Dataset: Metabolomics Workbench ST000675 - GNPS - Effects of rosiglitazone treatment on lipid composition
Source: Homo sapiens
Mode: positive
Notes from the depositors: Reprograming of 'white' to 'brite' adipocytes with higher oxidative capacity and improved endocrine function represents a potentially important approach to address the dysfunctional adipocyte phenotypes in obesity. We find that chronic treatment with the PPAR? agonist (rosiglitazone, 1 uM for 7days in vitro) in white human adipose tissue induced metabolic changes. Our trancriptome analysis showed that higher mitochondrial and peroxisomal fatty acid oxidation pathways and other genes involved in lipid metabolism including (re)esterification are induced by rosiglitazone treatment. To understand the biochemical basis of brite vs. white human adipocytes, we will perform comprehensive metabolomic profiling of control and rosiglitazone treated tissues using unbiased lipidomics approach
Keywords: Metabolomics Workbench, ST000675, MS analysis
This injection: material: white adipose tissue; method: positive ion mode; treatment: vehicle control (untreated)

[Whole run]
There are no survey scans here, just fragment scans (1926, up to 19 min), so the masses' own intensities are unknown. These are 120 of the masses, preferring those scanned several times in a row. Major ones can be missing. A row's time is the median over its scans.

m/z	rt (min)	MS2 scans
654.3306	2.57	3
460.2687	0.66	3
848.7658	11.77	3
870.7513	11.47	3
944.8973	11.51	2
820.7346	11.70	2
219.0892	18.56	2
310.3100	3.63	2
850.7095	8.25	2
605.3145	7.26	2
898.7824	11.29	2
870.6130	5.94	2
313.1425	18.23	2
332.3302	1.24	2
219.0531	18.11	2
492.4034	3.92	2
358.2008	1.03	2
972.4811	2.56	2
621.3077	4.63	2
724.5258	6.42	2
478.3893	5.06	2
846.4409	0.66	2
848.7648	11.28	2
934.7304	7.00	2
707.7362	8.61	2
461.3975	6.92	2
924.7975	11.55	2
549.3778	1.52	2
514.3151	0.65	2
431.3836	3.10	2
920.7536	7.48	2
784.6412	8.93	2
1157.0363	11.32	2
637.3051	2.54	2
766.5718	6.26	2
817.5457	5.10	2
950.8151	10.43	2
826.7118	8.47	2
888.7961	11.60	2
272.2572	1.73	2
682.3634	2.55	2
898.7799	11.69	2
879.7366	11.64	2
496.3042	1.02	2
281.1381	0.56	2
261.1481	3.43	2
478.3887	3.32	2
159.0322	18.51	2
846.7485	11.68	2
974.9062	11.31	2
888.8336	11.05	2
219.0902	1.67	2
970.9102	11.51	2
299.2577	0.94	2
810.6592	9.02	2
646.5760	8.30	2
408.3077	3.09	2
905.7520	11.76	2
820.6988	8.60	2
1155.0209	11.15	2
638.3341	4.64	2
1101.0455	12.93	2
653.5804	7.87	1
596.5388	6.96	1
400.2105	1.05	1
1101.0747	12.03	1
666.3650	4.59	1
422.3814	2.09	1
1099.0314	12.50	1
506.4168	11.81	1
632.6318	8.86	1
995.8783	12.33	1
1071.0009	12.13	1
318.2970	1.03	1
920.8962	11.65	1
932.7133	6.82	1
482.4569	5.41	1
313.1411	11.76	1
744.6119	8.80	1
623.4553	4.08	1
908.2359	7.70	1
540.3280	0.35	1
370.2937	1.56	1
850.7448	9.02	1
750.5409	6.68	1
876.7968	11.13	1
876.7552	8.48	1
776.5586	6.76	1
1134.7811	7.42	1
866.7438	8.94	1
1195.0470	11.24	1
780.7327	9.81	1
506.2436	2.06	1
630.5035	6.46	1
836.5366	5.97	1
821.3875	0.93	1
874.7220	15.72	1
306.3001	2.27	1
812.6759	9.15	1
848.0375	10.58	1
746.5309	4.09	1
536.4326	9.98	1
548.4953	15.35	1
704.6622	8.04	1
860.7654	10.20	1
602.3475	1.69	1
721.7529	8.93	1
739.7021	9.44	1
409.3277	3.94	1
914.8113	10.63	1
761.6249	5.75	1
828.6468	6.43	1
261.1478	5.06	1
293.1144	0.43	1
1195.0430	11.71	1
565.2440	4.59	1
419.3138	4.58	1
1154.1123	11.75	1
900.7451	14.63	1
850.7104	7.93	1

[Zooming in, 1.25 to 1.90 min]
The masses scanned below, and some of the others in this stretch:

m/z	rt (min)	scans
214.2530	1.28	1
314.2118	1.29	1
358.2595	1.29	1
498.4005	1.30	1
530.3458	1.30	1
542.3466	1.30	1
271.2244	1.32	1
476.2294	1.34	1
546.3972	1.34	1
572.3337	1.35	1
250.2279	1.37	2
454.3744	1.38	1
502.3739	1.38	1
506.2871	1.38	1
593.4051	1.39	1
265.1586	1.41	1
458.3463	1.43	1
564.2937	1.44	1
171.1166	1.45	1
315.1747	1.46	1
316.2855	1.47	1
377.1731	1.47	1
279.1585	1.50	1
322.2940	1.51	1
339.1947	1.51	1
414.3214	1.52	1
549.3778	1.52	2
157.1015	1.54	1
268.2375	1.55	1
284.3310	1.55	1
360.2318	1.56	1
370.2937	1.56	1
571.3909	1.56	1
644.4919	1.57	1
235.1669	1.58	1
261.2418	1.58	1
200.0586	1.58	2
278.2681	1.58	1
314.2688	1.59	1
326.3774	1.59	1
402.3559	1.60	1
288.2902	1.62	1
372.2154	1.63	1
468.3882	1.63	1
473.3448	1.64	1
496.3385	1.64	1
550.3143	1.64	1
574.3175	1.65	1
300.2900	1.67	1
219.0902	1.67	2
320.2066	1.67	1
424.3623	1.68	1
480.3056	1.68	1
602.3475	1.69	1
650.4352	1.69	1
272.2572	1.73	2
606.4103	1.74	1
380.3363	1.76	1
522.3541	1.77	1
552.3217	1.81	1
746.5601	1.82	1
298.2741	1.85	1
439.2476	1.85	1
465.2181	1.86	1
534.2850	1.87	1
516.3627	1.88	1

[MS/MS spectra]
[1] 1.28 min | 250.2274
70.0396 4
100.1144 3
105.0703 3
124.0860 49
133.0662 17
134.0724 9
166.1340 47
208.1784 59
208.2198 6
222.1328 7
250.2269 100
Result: Likely formula C15H27N3 ([M+H]+, ion C15H28N3+).

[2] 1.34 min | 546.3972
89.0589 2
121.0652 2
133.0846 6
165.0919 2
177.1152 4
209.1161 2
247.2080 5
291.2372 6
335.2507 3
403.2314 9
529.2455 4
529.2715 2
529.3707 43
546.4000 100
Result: Likely formula C29H52O8 ([M+NH4]+, ion C29H56NO8+). Class: Benzene and substituted derivatives.
Chance of each structure for C29H52O8 [M+NH4]+:
  CCCCCCC(C)(C)c1ccc(OCCOCCOCCOCCOCCOCCOCCO)cc1 (0.31)
  CCCCCCCCCc1ccc(OCCOCCOCCOCCOCCOCCOCCO)cc1 (0.15)
  CCC(C)CCC(CC)c1ccc(OCCOCCOCCOCCOCCOCCOCCO)cc1 (0.05)
  CC(C)CCCCCCc1ccc(OCCOCCOCCOCCOCCOCCOCCO)cc1 (0.04)
  something else (0.45)
Peak assignments:
  546.4000: C29H56NO8+ (precursor)
  529.3707: C29H53O8+ loss of NH3
  403.2314: C20H35O8+
  209.1161: C12H17O3+
  165.0919: C10H13O2+
  121.0652: C8H9O+

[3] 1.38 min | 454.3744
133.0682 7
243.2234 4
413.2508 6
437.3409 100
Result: Ion formula probably C23H52NO7+. This scan alone may not settle the call.

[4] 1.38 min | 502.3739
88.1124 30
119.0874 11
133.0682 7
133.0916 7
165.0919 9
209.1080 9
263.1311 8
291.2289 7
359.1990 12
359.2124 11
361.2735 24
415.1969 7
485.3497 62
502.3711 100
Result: Ion formula probably C27H52NO7+. This scan alone may not settle the call.

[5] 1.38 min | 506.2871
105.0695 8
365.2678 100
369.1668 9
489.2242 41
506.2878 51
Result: Ion formula probably C24H45NO8P+. Class: Glycerophospholipids.
Peak assignments:
  506.2878: C24H45NO8P+ (precursor)
  369.1668: C15H30O8P+
  365.2678: C22H37O4+
  105.0695: C8H9+

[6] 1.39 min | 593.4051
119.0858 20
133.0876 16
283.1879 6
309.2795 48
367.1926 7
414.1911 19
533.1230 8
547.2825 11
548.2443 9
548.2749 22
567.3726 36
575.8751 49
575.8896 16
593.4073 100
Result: Small ions: 119.0858 C9H11+. No confident formula. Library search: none.

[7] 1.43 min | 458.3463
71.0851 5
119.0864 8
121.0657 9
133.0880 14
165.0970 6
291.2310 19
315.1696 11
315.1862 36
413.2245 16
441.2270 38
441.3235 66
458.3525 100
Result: Mass differences fit NH3 to 441.3235. Small ions: 121.0657 C8H9O+, 119.0864 C9H11+, 71.0851 C5H11+. No confident formula. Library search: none.

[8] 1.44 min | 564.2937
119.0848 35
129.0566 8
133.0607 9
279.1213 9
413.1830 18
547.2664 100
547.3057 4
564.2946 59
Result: Ion formula probably C33H42NO7+.
Peak assignments:
  564.2946: C33H42NO7+ (precursor)
  547.2664: C33H39O7+ loss of NH3
  413.1830: C23H27NO6+•
  279.1213: C15H19O5+
  119.0848: C9H11+

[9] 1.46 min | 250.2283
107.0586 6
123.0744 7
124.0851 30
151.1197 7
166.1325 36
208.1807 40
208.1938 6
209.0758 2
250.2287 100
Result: Ion formula probably C15H28N3+. This scan alone may not settle the call.

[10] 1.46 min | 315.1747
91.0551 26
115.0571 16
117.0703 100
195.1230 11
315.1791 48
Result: Ion formula probably C23H23O+.
Peak assignments:
  117.0703: C9H9+
  91.0551: C7H7+

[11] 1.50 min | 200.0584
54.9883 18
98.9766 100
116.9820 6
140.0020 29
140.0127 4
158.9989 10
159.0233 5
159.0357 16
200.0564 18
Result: Probably not a sample metabolite as such: calcium adduct ion, CaC7H14NO3+.

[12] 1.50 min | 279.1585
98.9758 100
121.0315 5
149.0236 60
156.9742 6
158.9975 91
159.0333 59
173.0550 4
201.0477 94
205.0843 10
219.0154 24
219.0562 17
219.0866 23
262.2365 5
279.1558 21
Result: Probably not a sample metabolite as such: calcium adduct ion, CaC10H27N2O4+.

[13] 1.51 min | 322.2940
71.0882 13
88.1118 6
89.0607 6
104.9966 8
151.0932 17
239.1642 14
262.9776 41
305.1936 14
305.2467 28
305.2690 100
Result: [M+NH4]+ of C17H36O4; a weak lead is 2-[2-(2-undecoxyethoxy)ethoxy]ethanol, CCCCCCCCCCCOCCOCCOCCO or something close to it.

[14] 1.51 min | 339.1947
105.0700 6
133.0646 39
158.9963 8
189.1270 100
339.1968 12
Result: Composition C22H27O3+; not identified further.
Peak assignments:
  339.1968: C22H27O3+ (precursor)
  189.1270: C13H17O+
  133.0646: C9H9O+
  105.0700: C8H9+

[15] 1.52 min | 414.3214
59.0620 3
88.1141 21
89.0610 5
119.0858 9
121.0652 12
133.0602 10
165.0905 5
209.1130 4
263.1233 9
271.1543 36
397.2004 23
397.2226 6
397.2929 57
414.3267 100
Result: Small ions: 119.0858 C9H11+, 89.0610 C4H9O2+. No confident formula. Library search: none.

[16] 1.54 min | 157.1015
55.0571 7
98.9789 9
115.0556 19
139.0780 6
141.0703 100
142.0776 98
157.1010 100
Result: Composition C12H13+; not identified further.
Peak assignments:
  157.1010: C12H13+ (precursor)
  142.0776: C11H10+•
  141.0703: C11H9+ loss of CH4

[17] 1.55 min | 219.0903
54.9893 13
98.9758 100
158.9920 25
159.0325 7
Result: Likely metal adduct ion.

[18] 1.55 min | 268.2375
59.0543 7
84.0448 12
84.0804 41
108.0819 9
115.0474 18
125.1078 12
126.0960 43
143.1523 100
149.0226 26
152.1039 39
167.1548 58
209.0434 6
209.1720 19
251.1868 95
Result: Small ions: 167.1548 C10H19N2+, 125.1078 C7H13N2+, 108.0819 C7H10N+, 84.0804 C5H10N+, 84.0448 C4H6NO+. Often a marker: 84.0804 (lysine or pipecolate immonium); isomers are possible. No confident formula. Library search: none.

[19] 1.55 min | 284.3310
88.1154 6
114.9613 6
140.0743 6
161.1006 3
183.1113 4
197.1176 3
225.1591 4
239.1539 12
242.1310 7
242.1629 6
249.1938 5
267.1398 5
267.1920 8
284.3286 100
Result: No confident formula. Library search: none.

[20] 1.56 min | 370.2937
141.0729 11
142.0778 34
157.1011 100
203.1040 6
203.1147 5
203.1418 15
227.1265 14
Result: Ion formula probably C21H40NO4+.
Chance of each structure for C21H36O4 [M+NH4]+:
  2-[2-[2-(4-nonylphenoxy)ethoxy]ethoxy]ethanol, CCCCCCCCCc1ccc(OCCOCCOCCO)cc1 (0.21)
  CCCCCCC(C)(C)c1ccc(OCCOCCOCCO)cc1 (0.04)
  something else (0.75)
Peak assignments:
  227.1265: C12H19O4+
  203.1418: C14H19O+
  157.1011: C12H13+
  142.0778: C11H10+•

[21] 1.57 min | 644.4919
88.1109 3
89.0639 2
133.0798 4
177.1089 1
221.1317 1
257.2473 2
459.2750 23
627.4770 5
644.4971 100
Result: Composition C32H70NO11+; not identified further. This scan alone may not settle the call.

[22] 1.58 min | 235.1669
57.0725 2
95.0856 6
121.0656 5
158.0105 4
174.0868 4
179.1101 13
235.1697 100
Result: Likely formula C15H22O2 ([M+H]+, ion C15H23O2+).

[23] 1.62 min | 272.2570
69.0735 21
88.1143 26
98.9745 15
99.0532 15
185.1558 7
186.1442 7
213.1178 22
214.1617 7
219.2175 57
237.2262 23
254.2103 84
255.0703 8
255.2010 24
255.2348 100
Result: Ion formula probably C16H34NO2+.

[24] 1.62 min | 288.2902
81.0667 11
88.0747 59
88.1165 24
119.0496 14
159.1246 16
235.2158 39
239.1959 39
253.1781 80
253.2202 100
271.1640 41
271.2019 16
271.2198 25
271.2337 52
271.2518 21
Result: Small ions: 88.0747 C4H10NO+. No confident formula. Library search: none.

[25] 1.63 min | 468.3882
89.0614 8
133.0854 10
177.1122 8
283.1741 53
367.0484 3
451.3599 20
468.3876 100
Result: Likely formula C24H50O7 ([M+NH4]+, ion C24H54NO7+). Class: Organooxygen compounds.
Chance of each structure for C24H50O7 [M+NH4]+:
  Hexaethylene glycol monododecyl ether, CCCCCCCCCCCCOCCOCCOCCOCCOCCOCCO (0.45)
  CCCCCCCCCCC(C)OCCOCCOCCOCCOCCOCCO (in silico) (0.04)
  CCCCCCCC(CCCC)OCCOCCOCCOCCOCCOCCO (0.03)
  something else (0.48)
Peak assignments:
  468.3876: C24H54NO7+ (precursor)
  451.3599: C24H51O7+ loss of NH3
  283.1741: C12H27O7+

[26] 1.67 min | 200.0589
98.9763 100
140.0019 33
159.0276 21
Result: Probably not a sample metabolite as such: calcium adduct ion, CaC7H14NO3+.

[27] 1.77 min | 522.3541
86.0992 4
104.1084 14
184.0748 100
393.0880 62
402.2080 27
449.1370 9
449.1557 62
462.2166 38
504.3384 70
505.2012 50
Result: [M+H]+ of LPC 18:1, C26H52NO7P (rule-based lipid annotation). The chain is known only by its carbons and double bonds.

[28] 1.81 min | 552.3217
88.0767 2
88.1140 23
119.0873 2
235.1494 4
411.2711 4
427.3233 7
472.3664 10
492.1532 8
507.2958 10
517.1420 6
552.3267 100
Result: Mass differences fit SO3 to 472.3664. Small ions: 88.0767 C4H10NO+. No confident formula. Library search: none.

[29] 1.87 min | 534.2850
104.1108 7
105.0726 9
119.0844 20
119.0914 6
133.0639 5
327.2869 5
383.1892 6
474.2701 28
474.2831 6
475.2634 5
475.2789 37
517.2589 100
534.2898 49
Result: The ion is best explained as C21H40N7O9+.
Peak assignments:
  534.2898: C21H40N7O9+ (precursor)
  517.2589: C21H37N6O9+ loss of NH3
  474.2701: C19H36N7O7+ loss of C2H4O2
  383.1892: C12H27N6O8+
  133.0639: C9H9O+
  119.0844: C9H11+

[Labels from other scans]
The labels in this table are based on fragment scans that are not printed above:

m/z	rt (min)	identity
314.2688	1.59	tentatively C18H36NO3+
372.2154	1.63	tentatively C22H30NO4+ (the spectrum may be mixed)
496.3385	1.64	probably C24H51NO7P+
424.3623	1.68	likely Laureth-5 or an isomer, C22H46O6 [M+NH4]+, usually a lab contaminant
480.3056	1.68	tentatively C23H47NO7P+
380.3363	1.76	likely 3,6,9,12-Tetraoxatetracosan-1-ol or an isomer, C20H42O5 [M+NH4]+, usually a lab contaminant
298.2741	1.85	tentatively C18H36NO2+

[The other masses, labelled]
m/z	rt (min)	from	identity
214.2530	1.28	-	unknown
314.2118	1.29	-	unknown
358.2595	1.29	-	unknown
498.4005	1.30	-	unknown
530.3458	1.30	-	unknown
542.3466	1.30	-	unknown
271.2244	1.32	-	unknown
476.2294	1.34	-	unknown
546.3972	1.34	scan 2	probably C29H52O8 [M+NH4]+, in a PEG-type series, so probably a contaminant
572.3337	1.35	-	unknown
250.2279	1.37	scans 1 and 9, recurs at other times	probably C15H27N3 [M+H]+ (perhaps background, or a peak's tail)
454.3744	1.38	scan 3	tentatively C23H52NO7+
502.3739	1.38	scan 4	tentatively C27H52NO7+, in a PEG-type series, so probably a contaminant
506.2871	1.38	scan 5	tentatively C24H45NO8P+
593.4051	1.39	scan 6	unknown
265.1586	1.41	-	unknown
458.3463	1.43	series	probably a PEG-type polymer or detergent, in a series 44.026 Da apart in neutral mass
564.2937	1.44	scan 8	tentatively C33H42NO7+
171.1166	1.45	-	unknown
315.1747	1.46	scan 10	tentatively C23H23O+
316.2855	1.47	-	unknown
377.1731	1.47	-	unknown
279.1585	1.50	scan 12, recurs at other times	probably a calcium adduct ion (perhaps background, or a peak's tail)
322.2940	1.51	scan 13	tentatively 2-[2-(2-undecoxyethoxy)ethoxy]ethanol or an isomer, C17H36O4 [M+NH4]+, usually a lab contaminant
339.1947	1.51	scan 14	C22H27O3+
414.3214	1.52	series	probably a PEG-type polymer or detergent, in a series 44.026 Da apart in neutral mass
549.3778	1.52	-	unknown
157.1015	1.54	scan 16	C12H13+
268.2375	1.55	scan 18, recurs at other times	unknown (perhaps background, or a peak's tail)
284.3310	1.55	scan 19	unknown
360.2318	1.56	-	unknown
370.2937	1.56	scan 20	tentatively C21H40NO4+, in a PEG-type series, so probably a contaminant
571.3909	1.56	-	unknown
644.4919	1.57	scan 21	probably C32H70NO11+
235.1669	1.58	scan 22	probably C15H22O2 [M+H]+
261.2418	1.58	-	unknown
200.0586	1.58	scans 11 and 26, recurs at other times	probably a calcium adduct ion (perhaps background, or a peak's tail)
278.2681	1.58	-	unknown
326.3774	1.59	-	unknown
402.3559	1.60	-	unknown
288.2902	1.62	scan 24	unknown
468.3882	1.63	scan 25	probably C24H50O7 [M+NH4]+
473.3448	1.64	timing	probably [M+Na]+ of the molecule that gives 468.3882 (C24H50O7)
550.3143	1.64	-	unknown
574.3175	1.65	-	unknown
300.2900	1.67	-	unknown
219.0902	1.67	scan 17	probably a metal adduct ion
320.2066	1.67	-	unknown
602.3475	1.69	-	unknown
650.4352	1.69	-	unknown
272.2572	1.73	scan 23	tentatively C16H34NO2+
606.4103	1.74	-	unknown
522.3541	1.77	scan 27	LPC 18:1, C26H52NO7P [M+H]+
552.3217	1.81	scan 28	unknown
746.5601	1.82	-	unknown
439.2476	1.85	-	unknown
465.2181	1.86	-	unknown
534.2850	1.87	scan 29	C21H40N7O9+
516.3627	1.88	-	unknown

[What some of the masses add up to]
- At 1.63 min, 2 masses probably come from one molecule, C24H50O7: 468.3882 [M+NH4]+ and 473.3448 [M+Na]+.